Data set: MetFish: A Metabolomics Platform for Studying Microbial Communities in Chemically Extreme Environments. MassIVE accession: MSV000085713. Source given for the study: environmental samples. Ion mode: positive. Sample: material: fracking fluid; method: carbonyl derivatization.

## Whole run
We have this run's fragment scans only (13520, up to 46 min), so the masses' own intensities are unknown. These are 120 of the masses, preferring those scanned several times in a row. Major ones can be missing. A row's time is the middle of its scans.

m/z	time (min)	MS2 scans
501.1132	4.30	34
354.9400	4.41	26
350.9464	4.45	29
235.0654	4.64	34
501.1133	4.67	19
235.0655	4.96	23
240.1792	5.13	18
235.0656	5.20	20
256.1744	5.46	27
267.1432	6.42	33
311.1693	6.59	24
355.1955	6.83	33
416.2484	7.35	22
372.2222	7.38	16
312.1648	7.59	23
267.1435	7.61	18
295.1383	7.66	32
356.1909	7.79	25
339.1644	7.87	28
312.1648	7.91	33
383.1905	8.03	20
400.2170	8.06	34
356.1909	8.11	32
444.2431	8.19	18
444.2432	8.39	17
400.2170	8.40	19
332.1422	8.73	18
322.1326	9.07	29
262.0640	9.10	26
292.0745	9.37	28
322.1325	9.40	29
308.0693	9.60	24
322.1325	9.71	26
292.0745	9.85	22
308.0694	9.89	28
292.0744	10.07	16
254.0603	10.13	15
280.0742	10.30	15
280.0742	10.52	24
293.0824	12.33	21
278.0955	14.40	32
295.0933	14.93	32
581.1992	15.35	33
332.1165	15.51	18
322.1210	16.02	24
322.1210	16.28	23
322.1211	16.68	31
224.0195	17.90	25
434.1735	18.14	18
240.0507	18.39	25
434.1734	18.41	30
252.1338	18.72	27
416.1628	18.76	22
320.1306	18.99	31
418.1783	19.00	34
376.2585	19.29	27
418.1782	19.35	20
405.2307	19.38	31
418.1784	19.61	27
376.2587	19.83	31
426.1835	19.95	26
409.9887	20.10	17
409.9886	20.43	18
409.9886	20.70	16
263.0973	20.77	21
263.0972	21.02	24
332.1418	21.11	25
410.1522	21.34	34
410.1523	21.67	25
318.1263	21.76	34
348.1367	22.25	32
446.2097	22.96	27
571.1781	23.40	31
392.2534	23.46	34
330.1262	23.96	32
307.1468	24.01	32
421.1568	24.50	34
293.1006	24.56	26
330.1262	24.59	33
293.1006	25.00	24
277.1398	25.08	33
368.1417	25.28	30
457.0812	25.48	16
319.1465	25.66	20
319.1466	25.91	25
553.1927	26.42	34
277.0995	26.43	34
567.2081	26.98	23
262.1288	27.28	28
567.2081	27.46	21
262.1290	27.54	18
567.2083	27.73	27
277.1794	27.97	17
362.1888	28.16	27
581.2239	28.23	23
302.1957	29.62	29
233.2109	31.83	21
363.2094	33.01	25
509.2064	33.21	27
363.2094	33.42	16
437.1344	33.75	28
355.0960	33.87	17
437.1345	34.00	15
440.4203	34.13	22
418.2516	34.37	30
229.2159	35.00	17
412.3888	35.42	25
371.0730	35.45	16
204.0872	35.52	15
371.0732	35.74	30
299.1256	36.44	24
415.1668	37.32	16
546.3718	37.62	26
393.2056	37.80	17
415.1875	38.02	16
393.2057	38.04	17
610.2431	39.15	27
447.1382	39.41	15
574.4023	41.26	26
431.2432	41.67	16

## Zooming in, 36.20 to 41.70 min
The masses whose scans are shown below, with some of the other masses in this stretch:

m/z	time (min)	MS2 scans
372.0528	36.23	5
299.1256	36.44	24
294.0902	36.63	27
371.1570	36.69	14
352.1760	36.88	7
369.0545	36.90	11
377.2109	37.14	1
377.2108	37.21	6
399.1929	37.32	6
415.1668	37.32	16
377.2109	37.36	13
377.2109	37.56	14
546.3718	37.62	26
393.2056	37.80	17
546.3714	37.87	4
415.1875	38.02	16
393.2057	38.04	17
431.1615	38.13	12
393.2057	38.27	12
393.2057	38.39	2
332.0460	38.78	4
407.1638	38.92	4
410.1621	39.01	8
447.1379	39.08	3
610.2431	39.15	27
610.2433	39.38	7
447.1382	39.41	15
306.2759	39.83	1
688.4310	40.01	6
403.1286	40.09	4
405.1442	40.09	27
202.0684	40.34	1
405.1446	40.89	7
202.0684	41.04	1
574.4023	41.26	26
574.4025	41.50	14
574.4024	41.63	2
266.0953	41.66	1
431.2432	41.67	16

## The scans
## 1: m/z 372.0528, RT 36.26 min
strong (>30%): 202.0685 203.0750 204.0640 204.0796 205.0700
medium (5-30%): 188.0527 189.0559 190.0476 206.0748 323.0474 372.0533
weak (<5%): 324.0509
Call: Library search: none. Formula candidates: C18H14NO6S+ 0.35.

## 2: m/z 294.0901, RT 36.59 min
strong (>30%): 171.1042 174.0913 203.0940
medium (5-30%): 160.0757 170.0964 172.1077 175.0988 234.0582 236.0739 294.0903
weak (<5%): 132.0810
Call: Likely formula C13H15N3O3S ([M+H]+, ion C13H16N3O3S+). Estimated probability 0.98. Likely class: Naphthalenes.
Assigned peaks:
- 132.0810 C9H10N+
- 160.0757 C10H10NO+
- 234.0582 C12H12NO2S+ (loss of CH4N2O)
- 294.0903 C13H16N3O3S+ precursor
Chance of each structure for C13H15N3O3S [M+H]+:
- CN(C)c1cccc2c(S(=O)(=O)NNC=O)cccc12 (in silico) 0.13
- other 0.87

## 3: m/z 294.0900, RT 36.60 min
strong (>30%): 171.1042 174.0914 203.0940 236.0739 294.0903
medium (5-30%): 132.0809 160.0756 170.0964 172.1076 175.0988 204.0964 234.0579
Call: Likely formula C13H15N3O3S ([M+H]+, ion C13H16N3O3S+). Estimated probability 0.98. Likely class: Naphthalenes.
Assigned peaks:
- 132.0809 C9H10N+
- 160.0756 C10H10NO+
- 234.0579 C12H12NO2S+ (loss of CH4N2O)
- 294.0903 C13H16N3O3S+ precursor
Chance of each structure for C13H15N3O3S [M+H]+:
- CN(C)c1cccc2c(S(=O)(=O)NNC=O)cccc12 (in silico) 0.13
- other 0.87

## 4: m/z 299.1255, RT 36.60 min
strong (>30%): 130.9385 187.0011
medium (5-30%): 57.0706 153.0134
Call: Likely formula C12H27O2PS2 ([M+H]+, ion C12H28O2PS2+). Estimated probability 0.93.
Assigned peaks:
- 130.9385 H4O2PS2+
- 153.0134 C4H10O2PS+
- 187.0011 C4H12O2PS2+
Chance of each structure for C12H27O2PS2 [M+H]+:
- 1-bis(butylsulfanyl)phosphoryloxybutane, CCCCOP(=O)(SCCCC)SCCCC 0.09
- CC(C)COP(=O)(SCC(C)C)SCC(C)C 0.09
- 2-bis(butan-2-ylsulfanyl)phosphoryloxybutane, CCC(C)OP(=O)(SC(C)CC)SC(C)CC 0.03
- other 0.79

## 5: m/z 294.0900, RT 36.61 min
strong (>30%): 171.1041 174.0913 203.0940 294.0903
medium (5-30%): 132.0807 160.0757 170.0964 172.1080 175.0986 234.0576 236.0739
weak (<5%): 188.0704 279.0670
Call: Likely formula C13H15N3O3S ([M+H]+, ion C13H16N3O3S+). Estimated probability 0.98. Likely class: Naphthalenes.
Assigned peaks:
- 132.0807 C9H10N+
- 160.0757 C10H10NO+
- 188.0704 C11H10NO2+
- 234.0576 C12H12NO2S+ (loss of CH4N2O)
- 294.0903 C13H16N3O3S+ precursor
Chance of each structure for C13H15N3O3S [M+H]+:
- CN(C)c1cccc2c(S(=O)(=O)NNC=O)cccc12 (in silico) 0.13
- other 0.87

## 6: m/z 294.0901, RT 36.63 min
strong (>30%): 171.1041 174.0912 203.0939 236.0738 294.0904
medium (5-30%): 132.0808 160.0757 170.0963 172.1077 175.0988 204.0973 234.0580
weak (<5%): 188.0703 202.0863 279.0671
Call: Likely formula C13H15N3O3S ([M+H]+, ion C13H16N3O3S+). Estimated probability 0.98. Likely class: Naphthalenes.
Assigned peaks:
- 132.0808 C9H10N+
- 160.0757 C10H10NO+
- 188.0703 C11H10NO2+
- 202.0863 C12H12NO2+ (loss of CH4N2OS)
- 234.0580 C12H12NO2S+ (loss of CH4N2O)
- 294.0904 C13H16N3O3S+ precursor
Chance of each structure for C13H15N3O3S [M+H]+:
- CN(C)c1cccc2c(S(=O)(=O)NNC=O)cccc12 (in silico) 0.13
- other 0.87

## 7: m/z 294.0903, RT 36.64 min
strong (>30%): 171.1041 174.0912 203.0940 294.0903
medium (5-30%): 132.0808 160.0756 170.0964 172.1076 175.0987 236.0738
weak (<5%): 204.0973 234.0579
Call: Likely formula C13H15N3O3S ([M+H]+, ion C13H16N3O3S+). Estimated probability 0.98. Likely class: Naphthalenes.
Assigned peaks:
- 132.0808 C9H10N+
- 160.0756 C10H10NO+
- 234.0579 C12H12NO2S+ (loss of CH4N2O)
- 294.0903 C13H16N3O3S+ precursor
Chance of each structure for C13H15N3O3S [M+H]+:
- CN(C)c1cccc2c(S(=O)(=O)NNC=O)cccc12 (in silico) 0.13
- other 0.87

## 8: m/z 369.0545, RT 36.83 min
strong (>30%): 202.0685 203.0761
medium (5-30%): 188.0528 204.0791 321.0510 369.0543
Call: Likely formula C19H16N2S3 ([M+H]+, ion C19H17N2S3+). Estimated probability 0.77. Likely class: Benzothiazoles.
Assigned peaks:
- 188.0528 C11H10NS+
- 202.0685 C12H12NS+
- 321.0510 C18H13N2S2+ (loss of CH4S)
- 369.0543 C19H17N2S3+ precursor

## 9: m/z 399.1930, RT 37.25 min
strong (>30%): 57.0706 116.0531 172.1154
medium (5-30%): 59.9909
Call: Tentative composition C18H36N2NaS3+. Estimated probability 0.59.
Assigned peaks:
- 57.0706 C4H9+
- 59.9909 CH2NS+
- 116.0531 C5H10NS+
- 172.1154 C9H18NS+
Chance of each structure for C18H36N2S3 [M+Na]+:
- dibutylcarbamothioyl N,N-dibutylcarbamodithioate, CCCCN(CCCC)C(=S)SC(=S)N(CCCC)CCCC 0.27
- other 0.73

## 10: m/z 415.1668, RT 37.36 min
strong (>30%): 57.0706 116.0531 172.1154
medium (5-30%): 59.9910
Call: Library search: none. Formula candidates: C22H27N2O4S+ 0.27. By mass alone: 57.0706 C4H9+.

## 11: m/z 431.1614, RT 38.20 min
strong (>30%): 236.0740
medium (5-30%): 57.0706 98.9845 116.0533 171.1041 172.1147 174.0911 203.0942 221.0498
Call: Likely formula C18H36N2OS3 ([M+K]+, ion C18H36KN2OS3+). This ion alone may not settle the call. Estimated probability 0.76.
Assigned peaks:
- 57.0706 C4H9+
- 116.0533 C5H10NS+
- 172.1147 C9H18NS+

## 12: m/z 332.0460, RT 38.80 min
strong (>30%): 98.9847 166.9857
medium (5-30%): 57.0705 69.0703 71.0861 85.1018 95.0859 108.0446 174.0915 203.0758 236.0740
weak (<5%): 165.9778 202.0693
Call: Likely formula C13H15N3O3S ([M+K]+, ion C13H15KN3O3S+). Estimated probability 0.82. Likely class: Naphthalenes. This ion alone may not settle the call.
Assigned peaks:
- 57.0705 C4H9+
- 69.0703 C5H9+
- 71.0861 C5H11+
- 95.0859 C7H11+
- 98.9847 C2H4KO2+
- 108.0446 C6H6NO+
- 166.9857 C4H4KN2O3+
- 202.0693 C12H12NS+

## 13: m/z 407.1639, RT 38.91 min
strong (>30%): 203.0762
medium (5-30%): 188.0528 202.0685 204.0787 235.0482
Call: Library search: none. Formula candidates: C20H27N2O5S+ 0.15.

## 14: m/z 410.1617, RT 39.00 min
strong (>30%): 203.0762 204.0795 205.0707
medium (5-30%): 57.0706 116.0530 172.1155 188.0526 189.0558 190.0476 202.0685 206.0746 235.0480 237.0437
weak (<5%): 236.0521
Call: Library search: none. Formula candidates: C20H28NO6S+ 0.32. By mass alone: 57.0706 C4H9+.

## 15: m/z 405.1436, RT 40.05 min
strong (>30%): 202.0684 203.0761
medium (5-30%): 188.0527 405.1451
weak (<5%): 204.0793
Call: Tentative composition C24H25N2S2+. Estimated probability 0.86.
Assigned peaks:
- 188.0527 C11H10NS+
- 202.0684 C12H12NS+
- 405.1451 C24H25N2S2+ precursor

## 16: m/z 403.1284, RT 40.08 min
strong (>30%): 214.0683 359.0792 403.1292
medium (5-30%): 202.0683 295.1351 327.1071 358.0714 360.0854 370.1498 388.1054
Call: Tentative composition C24H23N2S2+. Estimated probability 0.59.
Assigned peaks:
- 202.0683 C12H12NS+
- 214.0683 C13H12NS+
- 358.0714 C22H16NS2+ (loss of C2H7N)
- 403.1292 C24H23N2S2+ precursor

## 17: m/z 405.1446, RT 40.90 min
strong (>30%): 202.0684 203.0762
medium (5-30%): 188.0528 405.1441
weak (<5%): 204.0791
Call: Tentative composition C24H25N2S2+. Estimated probability 0.86.
Assigned peaks:
- 188.0528 C11H10NS+
- 202.0684 C12H12NS+
- 405.1441 C24H25N2S2+ precursor

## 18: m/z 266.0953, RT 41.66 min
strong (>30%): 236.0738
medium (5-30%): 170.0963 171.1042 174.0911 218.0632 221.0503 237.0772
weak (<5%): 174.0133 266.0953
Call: Reads as metal adduct ion. Estimated probability 0.78.

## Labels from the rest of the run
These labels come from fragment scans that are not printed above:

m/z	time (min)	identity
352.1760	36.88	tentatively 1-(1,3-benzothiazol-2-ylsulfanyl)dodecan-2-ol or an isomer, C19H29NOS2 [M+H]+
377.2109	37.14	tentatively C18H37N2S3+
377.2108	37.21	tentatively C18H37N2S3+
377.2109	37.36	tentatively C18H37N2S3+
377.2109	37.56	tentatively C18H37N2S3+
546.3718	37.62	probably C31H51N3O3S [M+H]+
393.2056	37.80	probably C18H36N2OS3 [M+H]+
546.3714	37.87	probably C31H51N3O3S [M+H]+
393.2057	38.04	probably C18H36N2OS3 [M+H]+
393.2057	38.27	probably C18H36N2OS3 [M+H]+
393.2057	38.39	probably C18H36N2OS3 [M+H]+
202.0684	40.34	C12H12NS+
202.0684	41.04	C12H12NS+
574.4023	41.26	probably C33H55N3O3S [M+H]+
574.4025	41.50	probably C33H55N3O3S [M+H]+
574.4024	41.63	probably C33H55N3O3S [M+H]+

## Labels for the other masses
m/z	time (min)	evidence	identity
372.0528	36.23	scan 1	not assigned
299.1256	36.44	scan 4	probably C12H27O2PS2 [M+H]+
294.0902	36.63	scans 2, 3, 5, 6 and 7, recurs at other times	probably C13H15N3O3S [M+H]+ (perhaps background, or a peak's tail)
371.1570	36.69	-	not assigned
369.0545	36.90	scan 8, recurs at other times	probably C19H16N2S3 [M+H]+ (perhaps background, or a peak's tail)
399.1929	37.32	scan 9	tentatively C18H36N2NaS3+
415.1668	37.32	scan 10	not assigned
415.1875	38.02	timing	probably [M+Na]+ of the molecule that gives 393.2057 (C18H36N2OS3)
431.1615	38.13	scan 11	probably C18H36N2OS3 [M+K]+
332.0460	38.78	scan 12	probably C13H15N3O3S [M+K]+
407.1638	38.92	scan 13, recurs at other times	not assigned (perhaps background, or a peak's tail)
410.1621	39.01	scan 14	not assigned
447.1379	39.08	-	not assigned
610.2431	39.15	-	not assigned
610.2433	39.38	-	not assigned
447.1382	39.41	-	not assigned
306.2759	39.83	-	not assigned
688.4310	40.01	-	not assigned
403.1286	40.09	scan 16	tentatively C24H23N2S2+
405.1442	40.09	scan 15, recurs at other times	tentatively C24H25N2S2+ (perhaps background, or a peak's tail)
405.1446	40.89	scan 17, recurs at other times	tentatively C24H25N2S2+ (perhaps background, or a peak's tail)
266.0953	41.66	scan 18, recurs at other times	probably a metal adduct ion (perhaps background, or a peak's tail)
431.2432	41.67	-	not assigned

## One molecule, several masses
- At 38.04 min, 2 masses probably come from one molecule, C18H36N2OS3: 393.2057 [M+H]+ and 415.1875 [M+Na]+.